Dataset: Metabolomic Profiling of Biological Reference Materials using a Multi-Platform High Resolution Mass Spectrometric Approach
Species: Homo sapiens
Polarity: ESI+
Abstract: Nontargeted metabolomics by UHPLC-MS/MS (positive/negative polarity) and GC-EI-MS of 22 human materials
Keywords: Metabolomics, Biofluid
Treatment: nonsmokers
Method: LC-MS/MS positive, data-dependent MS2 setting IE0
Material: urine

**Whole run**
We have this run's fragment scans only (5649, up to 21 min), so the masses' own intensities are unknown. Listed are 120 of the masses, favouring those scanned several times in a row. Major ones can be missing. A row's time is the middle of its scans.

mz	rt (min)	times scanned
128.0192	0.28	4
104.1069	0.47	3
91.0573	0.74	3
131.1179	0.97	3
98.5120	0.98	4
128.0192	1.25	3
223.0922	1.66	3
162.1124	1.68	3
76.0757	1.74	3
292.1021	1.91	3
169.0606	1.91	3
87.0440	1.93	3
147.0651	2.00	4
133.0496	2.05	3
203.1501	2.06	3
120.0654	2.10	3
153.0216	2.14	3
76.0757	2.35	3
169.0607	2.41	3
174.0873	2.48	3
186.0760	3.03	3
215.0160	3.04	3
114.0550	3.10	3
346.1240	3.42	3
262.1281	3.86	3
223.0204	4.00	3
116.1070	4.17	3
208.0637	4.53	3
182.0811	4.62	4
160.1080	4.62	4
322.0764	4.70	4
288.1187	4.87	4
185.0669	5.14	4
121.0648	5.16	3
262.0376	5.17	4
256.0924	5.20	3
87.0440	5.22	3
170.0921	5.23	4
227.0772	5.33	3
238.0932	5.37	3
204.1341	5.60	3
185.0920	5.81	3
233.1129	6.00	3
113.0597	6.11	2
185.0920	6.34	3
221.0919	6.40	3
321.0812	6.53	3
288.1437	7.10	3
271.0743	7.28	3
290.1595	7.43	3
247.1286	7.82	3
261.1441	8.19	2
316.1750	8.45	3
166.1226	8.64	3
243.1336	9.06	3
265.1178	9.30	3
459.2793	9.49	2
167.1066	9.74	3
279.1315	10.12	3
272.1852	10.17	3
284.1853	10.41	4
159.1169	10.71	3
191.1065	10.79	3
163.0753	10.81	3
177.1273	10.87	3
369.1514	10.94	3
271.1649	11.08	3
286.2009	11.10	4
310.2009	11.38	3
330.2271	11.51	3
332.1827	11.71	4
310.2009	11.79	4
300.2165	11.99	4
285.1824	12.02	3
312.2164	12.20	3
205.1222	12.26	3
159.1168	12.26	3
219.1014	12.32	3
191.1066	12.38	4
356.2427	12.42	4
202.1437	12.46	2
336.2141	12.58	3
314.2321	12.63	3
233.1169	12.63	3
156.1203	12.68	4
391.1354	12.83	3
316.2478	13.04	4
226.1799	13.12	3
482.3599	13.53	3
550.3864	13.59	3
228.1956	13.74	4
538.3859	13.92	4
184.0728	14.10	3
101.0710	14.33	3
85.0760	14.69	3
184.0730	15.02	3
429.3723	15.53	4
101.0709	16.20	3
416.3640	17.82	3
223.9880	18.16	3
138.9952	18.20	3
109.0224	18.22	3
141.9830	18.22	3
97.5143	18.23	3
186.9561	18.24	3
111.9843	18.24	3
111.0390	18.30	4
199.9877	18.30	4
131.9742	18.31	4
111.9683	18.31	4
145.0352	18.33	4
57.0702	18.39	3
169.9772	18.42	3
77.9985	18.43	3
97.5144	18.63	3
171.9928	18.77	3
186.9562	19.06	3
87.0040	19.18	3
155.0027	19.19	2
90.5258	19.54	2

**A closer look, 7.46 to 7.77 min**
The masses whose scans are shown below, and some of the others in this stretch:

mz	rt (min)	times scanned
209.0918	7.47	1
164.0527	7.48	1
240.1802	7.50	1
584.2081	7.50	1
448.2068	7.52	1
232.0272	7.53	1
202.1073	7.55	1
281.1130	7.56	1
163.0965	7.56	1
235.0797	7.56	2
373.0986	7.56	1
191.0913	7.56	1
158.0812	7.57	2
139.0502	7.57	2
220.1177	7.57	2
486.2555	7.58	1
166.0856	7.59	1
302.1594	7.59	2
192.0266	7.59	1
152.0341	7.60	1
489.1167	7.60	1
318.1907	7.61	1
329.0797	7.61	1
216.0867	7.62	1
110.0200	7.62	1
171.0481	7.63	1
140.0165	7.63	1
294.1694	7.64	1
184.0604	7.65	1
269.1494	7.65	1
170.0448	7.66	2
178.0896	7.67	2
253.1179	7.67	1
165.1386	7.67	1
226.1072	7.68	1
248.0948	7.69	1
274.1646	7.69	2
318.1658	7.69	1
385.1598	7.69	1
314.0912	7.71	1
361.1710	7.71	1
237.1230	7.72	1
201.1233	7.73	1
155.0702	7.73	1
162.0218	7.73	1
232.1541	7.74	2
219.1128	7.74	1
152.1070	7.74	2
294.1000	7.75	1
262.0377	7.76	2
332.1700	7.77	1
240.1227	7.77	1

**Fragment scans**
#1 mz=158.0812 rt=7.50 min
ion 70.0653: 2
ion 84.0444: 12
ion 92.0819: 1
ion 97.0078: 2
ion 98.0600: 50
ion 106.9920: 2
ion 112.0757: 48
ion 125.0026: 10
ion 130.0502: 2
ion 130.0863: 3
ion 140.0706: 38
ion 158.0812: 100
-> Likely formula C7H11NO3 ([M+H]+, ion C7H12NO3+). Estimated probability 0.94.
Fragment ions:
  84.0444 C4H6NO+ (C3H6O2 lost)
  98.0600 C5H8NO+ (C2H4O2 lost)
  112.0757 C6H10NO+ (CH2O2 lost)
  130.0502 C5H8NO3+ (C2H4 lost)
  130.0863 C6H12NO2+ (CO lost)
  140.0706 C7H10NO2+ (H2O lost)
  158.0812 C7H12NO3+ (precursor)

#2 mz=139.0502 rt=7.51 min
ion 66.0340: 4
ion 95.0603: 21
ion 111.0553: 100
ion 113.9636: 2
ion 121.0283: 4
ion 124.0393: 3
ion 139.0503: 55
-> Likely formula C6H6N2O2 ([M+H]+, ion C6H7N2O2+). Estimated probability 0.99. Class: Diazines.
Fragment ions:
  95.0603 C5H7N2+ (CO2 lost)
  111.0553 C5H7N2O+ (CO lost)
  139.0503 C6H7N2O2+ (precursor)
Ranked candidates for C6H6N2O2 [M+H]+:
  13% 5-methylpyrazine-2-carboxylic acid, Cc1cnc(C(=O)O)cn1
  87% none of these

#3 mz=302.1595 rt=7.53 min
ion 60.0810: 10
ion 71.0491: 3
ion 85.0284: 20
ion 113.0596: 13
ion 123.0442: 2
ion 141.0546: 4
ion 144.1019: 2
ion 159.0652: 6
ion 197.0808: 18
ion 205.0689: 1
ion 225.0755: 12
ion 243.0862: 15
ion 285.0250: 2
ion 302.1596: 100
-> Level 3: CAR 7:2;O2 | C14H23NO6 | [M+H]+.
Fragment ions:
  60.0810 C3H10N+
  71.0491 C4H7O+
  85.0284 C4H5O2+
  113.0596 C6H9O2+
  123.0442 C7H7O2+
  141.0546 C7H9O3+
  144.1019 C7H14NO2+
  159.0652 C7H11O4+
  197.0808 C10H13O4+
  225.0755 C11H13O5+
  243.0862 C11H15O6+ (C3H9N lost)
  302.1596 C14H24NO6+ (precursor)

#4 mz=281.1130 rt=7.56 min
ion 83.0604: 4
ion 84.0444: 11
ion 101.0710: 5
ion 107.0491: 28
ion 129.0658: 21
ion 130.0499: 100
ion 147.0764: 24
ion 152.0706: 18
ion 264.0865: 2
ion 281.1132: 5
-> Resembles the [M+H]+ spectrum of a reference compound (NC(=O)CCC(NC(=O)CCc1ccccc1)C(=O)O, m/z 279.1339); the precursor differs by +O -CH2. Ion C13H17N2O5+, neutral C13H16N2O5.
Fragment ions:
  83.0604 C4H7N2+
  84.0444 C4H6NO+
  101.0710 C4H9N2O+
  107.0491 C7H7O+
  129.0658 C5H9N2O2+
  130.0499 C5H8NO3+
  147.0764 C5H11N2O3+
  152.0706 C8H10NO2+
  264.0865 C13H14NO5+ (NH3 lost)
  281.1132 C13H17N2O5+ (precursor)

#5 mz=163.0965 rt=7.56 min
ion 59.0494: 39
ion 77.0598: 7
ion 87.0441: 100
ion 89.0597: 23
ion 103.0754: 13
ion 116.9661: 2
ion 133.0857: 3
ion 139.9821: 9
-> Ion formula C7H15O4+; adduct and structure open. Estimated probability 1.00.
Fragment ions:
  59.0494 C3H7O+
  77.0598 C3H9O2+ (C4H6O2 lost)
  87.0441 C4H7O2+ (C3H8O2 lost)
  89.0597 C4H9O2+ (C3H6O2 lost)
  103.0754 C5H11O2+ (C2H4O2 lost)

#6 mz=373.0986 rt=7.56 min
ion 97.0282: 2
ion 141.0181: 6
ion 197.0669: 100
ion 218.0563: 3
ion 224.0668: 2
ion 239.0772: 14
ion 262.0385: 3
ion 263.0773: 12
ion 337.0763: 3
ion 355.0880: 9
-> Mass differences fit C6H8O6 to 197.0669. Tentative formulas, best first: C13H17N4O9+, score 0.89. If right, neutral C13H16N4O9, [M+H]+. Assuming C13H17N4O9+: fragments: 355.0880 C13H15N4O8+, 263.0773 C11H11N4O4+, 239.0772 C9H11N4O4+, 197.0669 C7H9N4O3+, 141.0181 C6H5O4+. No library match.

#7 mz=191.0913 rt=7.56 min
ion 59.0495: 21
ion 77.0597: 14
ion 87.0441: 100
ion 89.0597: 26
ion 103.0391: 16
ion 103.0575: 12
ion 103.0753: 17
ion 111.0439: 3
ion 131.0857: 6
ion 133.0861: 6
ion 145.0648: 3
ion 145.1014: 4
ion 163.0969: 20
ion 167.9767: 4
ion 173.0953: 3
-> Ion formula C8H15O5+; adduct and structure open. Estimated probability 0.99.
Fragment ions:
  59.0495 C3H7O+
  77.0597 C3H9O2+
  87.0441 C4H7O2+
  89.0597 C4H9O2+
  103.0391 C4H7O3+ (C4H8O2 lost)
  103.0753 C5H11O2+ (C3H4O3 lost)
  133.0861 C6H13O3+ (C2H2O2 lost)
  163.0969 C7H15O4+ (CO lost)

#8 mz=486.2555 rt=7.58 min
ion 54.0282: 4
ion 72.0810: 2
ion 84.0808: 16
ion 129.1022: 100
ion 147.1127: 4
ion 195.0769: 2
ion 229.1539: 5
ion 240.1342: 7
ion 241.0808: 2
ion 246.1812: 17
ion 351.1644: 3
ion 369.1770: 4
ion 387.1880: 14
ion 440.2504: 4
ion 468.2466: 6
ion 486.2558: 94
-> Ion formula C21H36N5O8+; adduct and structure open. Estimated probability 0.91.
Fragment ions:
  84.0808 C5H10N+
  129.1022 C6H13N2O+
  147.1127 C6H15N2O2+
  229.1539 C11H21N2O3+
  240.1342 C11H18N3O3+
  246.1812 C11H24N3O3+
  369.1770 C16H25N4O6+
  387.1880 C16H27N4O7+ (C5H9NO lost)
  440.2504 C20H34N5O6+ (CH2O2 lost)
  468.2466 C21H34N5O7+ (H2O lost)
  486.2558 C21H36N5O8+ (precursor)

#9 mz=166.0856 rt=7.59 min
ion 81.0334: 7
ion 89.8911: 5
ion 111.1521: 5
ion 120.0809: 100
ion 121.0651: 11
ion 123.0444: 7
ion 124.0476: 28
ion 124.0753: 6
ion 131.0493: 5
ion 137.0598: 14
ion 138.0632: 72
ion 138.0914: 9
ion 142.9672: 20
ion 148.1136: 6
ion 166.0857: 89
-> Likely formula C9H11NO2 ([M+H]+, ion C9H12NO2+). Estimated probability 0.83.
Fragment ions:
  81.0334 C5H5O+ (C4H7NO lost)
  120.0809 C8H10N+ (CH2O2 lost)
  121.0651 C8H9O+ (CH3NO lost)
  123.0444 C7H7O2+ (C2H5N lost)
  124.0753 C7H10NO+ (C2H2O lost)
  131.0493 C9H7O+ (H2O + NH3 lost)
  137.0598 C8H9O2+ (CH3N lost)
  138.0914 C8H12NO+ (CO lost)
  166.0857 C9H12NO2+ (precursor)

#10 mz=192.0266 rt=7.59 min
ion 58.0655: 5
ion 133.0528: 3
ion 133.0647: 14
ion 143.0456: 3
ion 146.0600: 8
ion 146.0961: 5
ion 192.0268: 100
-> Ion formula C7H7NNaO4+; adduct and structure open. This ion alone may not settle the call.

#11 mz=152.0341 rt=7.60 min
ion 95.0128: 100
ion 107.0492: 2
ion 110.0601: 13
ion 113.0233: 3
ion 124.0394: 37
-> [M+H-H2O]+ of C7H7NO4; best candidate, uncertain: N-(2-furoyl)glycine, O=C(O)CNC(=O)c1ccco1. Estimated probability 0.64.
Fragment ions:
  95.0128 C5H3O2+ (C2H3NO lost)
  124.0394 C6H6NO2+ (CO lost)
Ranked candidates:
  64% N-(2-furoyl)glycine, O=C(O)CNC(=O)c1ccco1 as [M+H-H2O]+
  4% 2-(furan-2-yl)-4H-1,3-oxazol-5-one, O=C1CN=C(c2ccco2)O1 as [M+H]+
  32% none of these

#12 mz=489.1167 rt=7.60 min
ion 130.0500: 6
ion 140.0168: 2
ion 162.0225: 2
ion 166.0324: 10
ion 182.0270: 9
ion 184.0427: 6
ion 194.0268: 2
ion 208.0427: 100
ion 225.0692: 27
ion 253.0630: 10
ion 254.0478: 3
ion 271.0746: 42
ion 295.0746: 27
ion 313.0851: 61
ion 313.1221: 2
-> Likely formula C19H24N2O11S ([M+H]+, ion C19H25N2O11S+). Estimated probability 0.97.
Fragment ions:
  130.0500 C5H8NO3+
  166.0324 C8H8NOS+
  182.0270 C8H8NO2S+
  184.0427 C8H10NO2S+
  208.0427 C10H10NO2S+
  271.0746 C11H15N2O4S+
  295.0746 C13H15N2O4S+
  313.0851 C13H17N2O5S+
Ranked candidates for C19H24N2O11S [M+H]+:
  14% CC(=O)Nc1ccc(O)c(SCC(NC(C)=O)C(=O)OC2OC(C(=O)O)C(O)C(O)C2O)c1 (in silico)
  9% CC(=O)Nc1ccc(OC2OC(C(=O)O)C(O)C(O)C2O)c(SCC(NC(C)=O)C(=O)O)c1 (in silico)
  77% none of these

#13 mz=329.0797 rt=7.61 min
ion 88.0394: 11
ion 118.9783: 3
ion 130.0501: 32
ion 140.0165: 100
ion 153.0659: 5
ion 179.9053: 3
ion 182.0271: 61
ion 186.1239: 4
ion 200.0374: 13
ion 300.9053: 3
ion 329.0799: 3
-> Likely formula C13H16N2O6S ([M+H]+, ion C13H17N2O6S+). Estimated probability 0.95. Class: Carboxylic acids and derivatives.
Fragment ions:
  88.0394 C3H6NO2+
  130.0501 C5H8NO3+
  140.0165 C6H6NOS+
  153.0659 C7H9N2O2+
  182.0271 C8H8NO2S+
  200.0374 C8H10NO3S+
  329.0799 C13H17N2O6S+ (precursor)
Ranked candidates for C13H16N2O6S [M+H]+:
  14% CC(=O)Nc1ccc(O)c(S(=O)CC(NC(C)=O)C(=O)O)c1 (in silico)
  86% none of these

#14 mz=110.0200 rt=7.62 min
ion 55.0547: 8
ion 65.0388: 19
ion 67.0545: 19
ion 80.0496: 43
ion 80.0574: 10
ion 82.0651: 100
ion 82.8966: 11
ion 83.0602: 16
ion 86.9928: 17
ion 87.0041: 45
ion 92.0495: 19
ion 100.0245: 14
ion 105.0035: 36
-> Reads as inorganic or metal-containing ion. A better scan would help confirm this. Estimated probability 0.90.

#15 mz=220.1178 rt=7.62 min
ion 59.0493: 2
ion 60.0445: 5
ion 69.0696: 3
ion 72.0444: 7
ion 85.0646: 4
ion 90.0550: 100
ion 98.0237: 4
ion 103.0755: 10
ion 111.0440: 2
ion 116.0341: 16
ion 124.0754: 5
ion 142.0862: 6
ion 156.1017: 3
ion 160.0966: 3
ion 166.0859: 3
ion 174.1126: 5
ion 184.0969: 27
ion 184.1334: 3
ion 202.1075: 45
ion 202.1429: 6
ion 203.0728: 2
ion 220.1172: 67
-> [M+H]+ of pantothenic acid (C9H17NO5); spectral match. C(C)(C)(CO)C(O)C(=O)NCCC(=O)O.
Fragment ions:
  59.0493 C3H7O+
  69.0696 C5H9+
  72.0444 C3H6NO+
  85.0646 C5H9O+
  90.0550 C3H8NO2+
  98.0237 C4H4NO2+
  103.0755 C5H11O2+ from *C(O)C(C)(C)CO
  116.0341 C4H6NO3+ from *C(=O)NCCC(=O)O
  124.0754 C7H10NO+
  142.0862 C7H12NO2+ (C2H6O3 lost)
  156.1017 C8H14NO2+ (CH2O2 + H2O lost)
  160.0966 C7H14NO3+ from *CNC(=O)C(O)C(C)(C)CO
  166.0859 C9H12NO2+ (3 H2O lost)
  174.1126 C8H16NO3+ (CH2O2 lost)
  184.0969 C9H14NO3+ (2 H2O lost)
  202.1075 C9H16NO4+ (H2O lost)
  220.1172 C9H18NO5+ (precursor)

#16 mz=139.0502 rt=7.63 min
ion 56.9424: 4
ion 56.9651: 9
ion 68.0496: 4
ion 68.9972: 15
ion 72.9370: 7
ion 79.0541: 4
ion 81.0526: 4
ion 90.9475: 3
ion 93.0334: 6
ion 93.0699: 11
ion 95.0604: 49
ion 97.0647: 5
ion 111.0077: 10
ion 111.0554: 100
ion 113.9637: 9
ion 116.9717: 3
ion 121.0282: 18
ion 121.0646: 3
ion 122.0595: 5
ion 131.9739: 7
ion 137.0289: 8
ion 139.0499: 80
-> Likely formula C6H6N2O2 ([M+H]+, ion C6H7N2O2+). Estimated probability 0.96. Class: Diazines.
Fragment ions:
  68.0496 C4H6N+ (C2HNO2 lost)
  68.9972 C3HO2+ (C3H6N2 lost)
  95.0604 C5H7N2+ (CO2 lost)
  111.0554 C5H7N2O+ (CO lost)
  139.0499 C6H7N2O2+ (precursor)
Ranked candidates for C6H6N2O2 [M+H]+:
  13% 5-methylpyrazine-2-carboxylic acid, Cc1cnc(C(=O)O)cn1
  87% none of these

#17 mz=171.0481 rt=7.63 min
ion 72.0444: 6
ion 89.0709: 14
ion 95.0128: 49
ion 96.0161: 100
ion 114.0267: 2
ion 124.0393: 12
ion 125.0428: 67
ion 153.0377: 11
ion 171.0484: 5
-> Ion formula C7H8NO4+; adduct and structure open. The selected precursor is its M+1 isotope peak.

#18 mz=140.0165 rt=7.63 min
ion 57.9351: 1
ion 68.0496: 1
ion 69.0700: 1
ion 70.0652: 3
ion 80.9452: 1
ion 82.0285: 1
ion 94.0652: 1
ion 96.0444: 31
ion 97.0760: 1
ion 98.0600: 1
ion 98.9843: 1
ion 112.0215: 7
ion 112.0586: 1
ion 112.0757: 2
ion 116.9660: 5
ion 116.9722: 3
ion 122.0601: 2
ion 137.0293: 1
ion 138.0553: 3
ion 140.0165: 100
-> Tentative composition C6H6NOS+. Estimated probability 0.66.
Fragment ions:
  96.0444 C5H6NO+ (CS lost)
  112.0215 C5H6NS+ (CO lost)
  140.0165 C6H6NOS+ (precursor)

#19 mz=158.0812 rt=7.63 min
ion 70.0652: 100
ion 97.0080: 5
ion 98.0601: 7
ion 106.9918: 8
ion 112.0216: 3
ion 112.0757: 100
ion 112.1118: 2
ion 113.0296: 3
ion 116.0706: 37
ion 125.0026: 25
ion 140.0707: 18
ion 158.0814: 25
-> Likely N-acetylproline, CC(=O)N1CCCC1C(=O)O (C7H11NO3, [M+H]+). Estimated probability 0.78. Class: Carboxylic acids and derivatives.
Fragment ions:
  70.0652 C4H8N+ pyrrolinium (proline/pyrrolidine immonium)
  98.0601 C5H8NO+ (C2H4O2 lost)
  112.0757 C6H10NO+ (CH2O2 lost)
  116.0706 C5H10NO2+ (C2H2O lost)
  140.0707 C7H10NO2+ (H2O lost)
  158.0814 C7H12NO3+ (precursor)
Ranked candidates for C7H11NO3 [M+H]+:
  78% N-acetylproline, CC(=O)N1CCCC1C(=O)O
  3% 2-acetamidopent-4-enoic acid, C=CCC(NC(C)=O)C(=O)O
  19% none of these

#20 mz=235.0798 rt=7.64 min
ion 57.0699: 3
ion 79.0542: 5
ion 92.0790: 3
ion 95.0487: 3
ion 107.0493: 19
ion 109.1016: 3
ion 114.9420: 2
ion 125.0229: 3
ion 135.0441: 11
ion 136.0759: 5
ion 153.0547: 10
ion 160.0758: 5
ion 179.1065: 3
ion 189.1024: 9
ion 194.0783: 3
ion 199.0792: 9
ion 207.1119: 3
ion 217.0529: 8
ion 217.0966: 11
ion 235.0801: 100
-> Ion formula C8H12N4NaO3+; adduct and structure open. This ion alone may not settle the call.

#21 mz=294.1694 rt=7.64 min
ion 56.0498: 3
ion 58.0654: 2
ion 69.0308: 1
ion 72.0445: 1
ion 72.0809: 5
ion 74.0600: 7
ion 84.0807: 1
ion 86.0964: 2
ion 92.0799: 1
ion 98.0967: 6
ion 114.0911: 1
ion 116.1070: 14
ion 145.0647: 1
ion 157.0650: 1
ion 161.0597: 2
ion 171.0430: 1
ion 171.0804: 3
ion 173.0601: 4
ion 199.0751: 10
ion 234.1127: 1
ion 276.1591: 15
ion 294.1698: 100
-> Ion formula C16H24NO4+; adduct and structure open. Estimated probability 1.00.
Fragment ions:
  56.0498 C3H6N+
  58.0654 C3H8N+
  72.0445 C3H6NO+
  72.0809 C4H10N+
  74.0600 C3H8NO+
  84.0807 C5H10N+
  86.0964 C5H12N+
  98.0967 C6H12N+
  114.0911 C6H12NO+
  116.1070 C6H14NO+
  145.0647 C10H9O+
  157.0650 C11H9O+
  161.0597 C10H9O2+
  199.0751 C13H11O2+
  234.1127 C13H16NO3+ (C3H8O lost)
  276.1591 C16H22NO3+ (H2O lost)
  294.1698 C16H24NO4+ (precursor)

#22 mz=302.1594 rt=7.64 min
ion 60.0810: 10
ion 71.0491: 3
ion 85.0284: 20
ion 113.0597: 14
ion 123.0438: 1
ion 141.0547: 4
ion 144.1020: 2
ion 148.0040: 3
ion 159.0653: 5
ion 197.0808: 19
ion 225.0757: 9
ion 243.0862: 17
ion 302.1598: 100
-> CAR 7:2;O2, C14H23NO6, [M+H]+; acylcarnitine by its class-specific fragments.
Fragment ions:
  60.0810 C3H10N+
  71.0491 C4H7O+
  85.0284 C4H5O2+
  113.0597 C6H9O2+
  123.0438 C7H7O2+
  141.0547 C7H9O3+
  144.1020 C7H14NO2+
  159.0653 C7H11O4+
  197.0808 C10H13O4+
  225.0757 C11H13O5+
  243.0862 C11H15O6+ (C3H9N lost)
  302.1598 C14H24NO6+ (precursor)

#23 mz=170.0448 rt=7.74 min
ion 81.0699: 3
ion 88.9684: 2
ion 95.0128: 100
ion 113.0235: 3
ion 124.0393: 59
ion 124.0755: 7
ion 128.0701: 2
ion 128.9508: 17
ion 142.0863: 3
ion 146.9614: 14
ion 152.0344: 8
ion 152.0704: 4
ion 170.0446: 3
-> Comes out with scan 11, and together they fit one molecule, C7H7NO4, as [M+H-H2O]+ there and [M+H]+ here. N-(2-furoyl)glycine, O=C(O)CNC(=O)c1ccco1; C7H7NO4, [M+H]+. No standard was run. Estimated probability 0.92.
Fragment ions:
  95.0128 C5H3O2+ from *C(=O)c1ccco1
  124.0393 C6H6NO2+ (CH2O2 lost)
  152.0344 C7H6NO3+ (H2O lost)
  170.0446 C7H8NO4+ (precursor)
Ranked candidates for C7H7NO4 [M+H]+:
  92% N-(2-furoyl)glycine, O=C(O)CNC(=O)c1ccco1
  8% none of these

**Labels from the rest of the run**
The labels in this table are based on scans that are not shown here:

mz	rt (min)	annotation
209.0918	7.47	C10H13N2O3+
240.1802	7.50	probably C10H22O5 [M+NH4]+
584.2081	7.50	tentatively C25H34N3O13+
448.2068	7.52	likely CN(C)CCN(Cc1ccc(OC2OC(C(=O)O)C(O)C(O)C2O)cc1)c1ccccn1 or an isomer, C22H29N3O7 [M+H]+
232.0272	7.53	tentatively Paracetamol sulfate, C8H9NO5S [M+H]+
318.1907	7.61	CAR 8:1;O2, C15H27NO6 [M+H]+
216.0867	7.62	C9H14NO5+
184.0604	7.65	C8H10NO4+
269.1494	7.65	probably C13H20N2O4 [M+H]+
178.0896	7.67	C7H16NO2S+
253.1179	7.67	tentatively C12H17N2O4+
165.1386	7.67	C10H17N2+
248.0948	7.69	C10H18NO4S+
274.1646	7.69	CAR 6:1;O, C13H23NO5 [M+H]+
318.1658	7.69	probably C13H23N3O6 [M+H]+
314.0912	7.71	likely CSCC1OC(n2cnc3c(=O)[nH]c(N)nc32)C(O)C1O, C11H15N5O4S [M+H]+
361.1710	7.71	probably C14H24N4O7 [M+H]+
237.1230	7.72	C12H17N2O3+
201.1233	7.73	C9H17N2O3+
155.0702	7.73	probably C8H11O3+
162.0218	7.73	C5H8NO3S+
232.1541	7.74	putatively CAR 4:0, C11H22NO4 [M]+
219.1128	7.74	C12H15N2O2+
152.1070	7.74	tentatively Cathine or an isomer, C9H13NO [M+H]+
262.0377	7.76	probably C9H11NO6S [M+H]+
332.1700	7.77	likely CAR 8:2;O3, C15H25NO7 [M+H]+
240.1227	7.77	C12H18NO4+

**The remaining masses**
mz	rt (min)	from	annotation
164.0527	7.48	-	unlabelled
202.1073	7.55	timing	probably [M+H-H2O]+ of the molecule that gives 220.1177 (putatively pantothenic acid)
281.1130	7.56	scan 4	probably C13H16N2O5 [M+H]+
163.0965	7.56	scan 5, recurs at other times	C7H15O4+ (perhaps background, or a peak's tail)
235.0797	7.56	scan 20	probably C8H12N4NaO3+
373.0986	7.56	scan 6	unlabelled
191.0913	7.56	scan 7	C8H15O5+
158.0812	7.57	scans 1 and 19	likely N-acetylproline, C7H11NO3 [M+H]+
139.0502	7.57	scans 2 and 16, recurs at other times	probably C6H6N2O2 [M+H]+ (perhaps background, or a peak's tail)
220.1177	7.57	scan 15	putatively pantothenic acid, C9H17NO5 [M+H]+
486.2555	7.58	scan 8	C21H36N5O8+
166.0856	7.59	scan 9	probably C9H11NO2 [M+H]+
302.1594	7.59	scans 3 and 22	CAR 7:2;O2, C14H23NO6 [M+H]+
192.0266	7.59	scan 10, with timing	probably [M+Na]+ of the molecule that gives 170.0448 (N-(2-furoyl)glycine)
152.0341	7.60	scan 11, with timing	probably [M+H-H2O]+ of the molecule that gives 170.0448 (N-(2-furoyl)glycine)
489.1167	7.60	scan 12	probably C19H24N2O11S [M+H]+
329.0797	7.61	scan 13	probably C13H16N2O6S [M+H]+
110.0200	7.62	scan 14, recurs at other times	probably an inorganic or metal-containing ion (perhaps background, or a peak's tail)
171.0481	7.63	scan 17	perhaps an isotope peak of C7H8NO4+
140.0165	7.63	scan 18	tentatively C6H6NOS+
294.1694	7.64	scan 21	C16H24NO4+
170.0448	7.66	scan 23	N-(2-furoyl)glycine, C7H7NO4 [M+H]+
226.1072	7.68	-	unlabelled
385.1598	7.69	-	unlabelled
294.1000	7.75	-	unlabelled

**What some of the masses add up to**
- At 7.57 min, 2 masses probably come from one molecule, putatively pantothenic acid (C9H17NO5): 220.1177 [M+H]+ and 202.1073 [M+H-H2O]+.
- At 7.66 min, 3 masses probably come from one molecule, N-(2-furoyl)glycine (C7H7NO4): 170.0448 [M+H]+, 192.0266 [M+Na]+ and 152.0341 [M+H-H2O]+.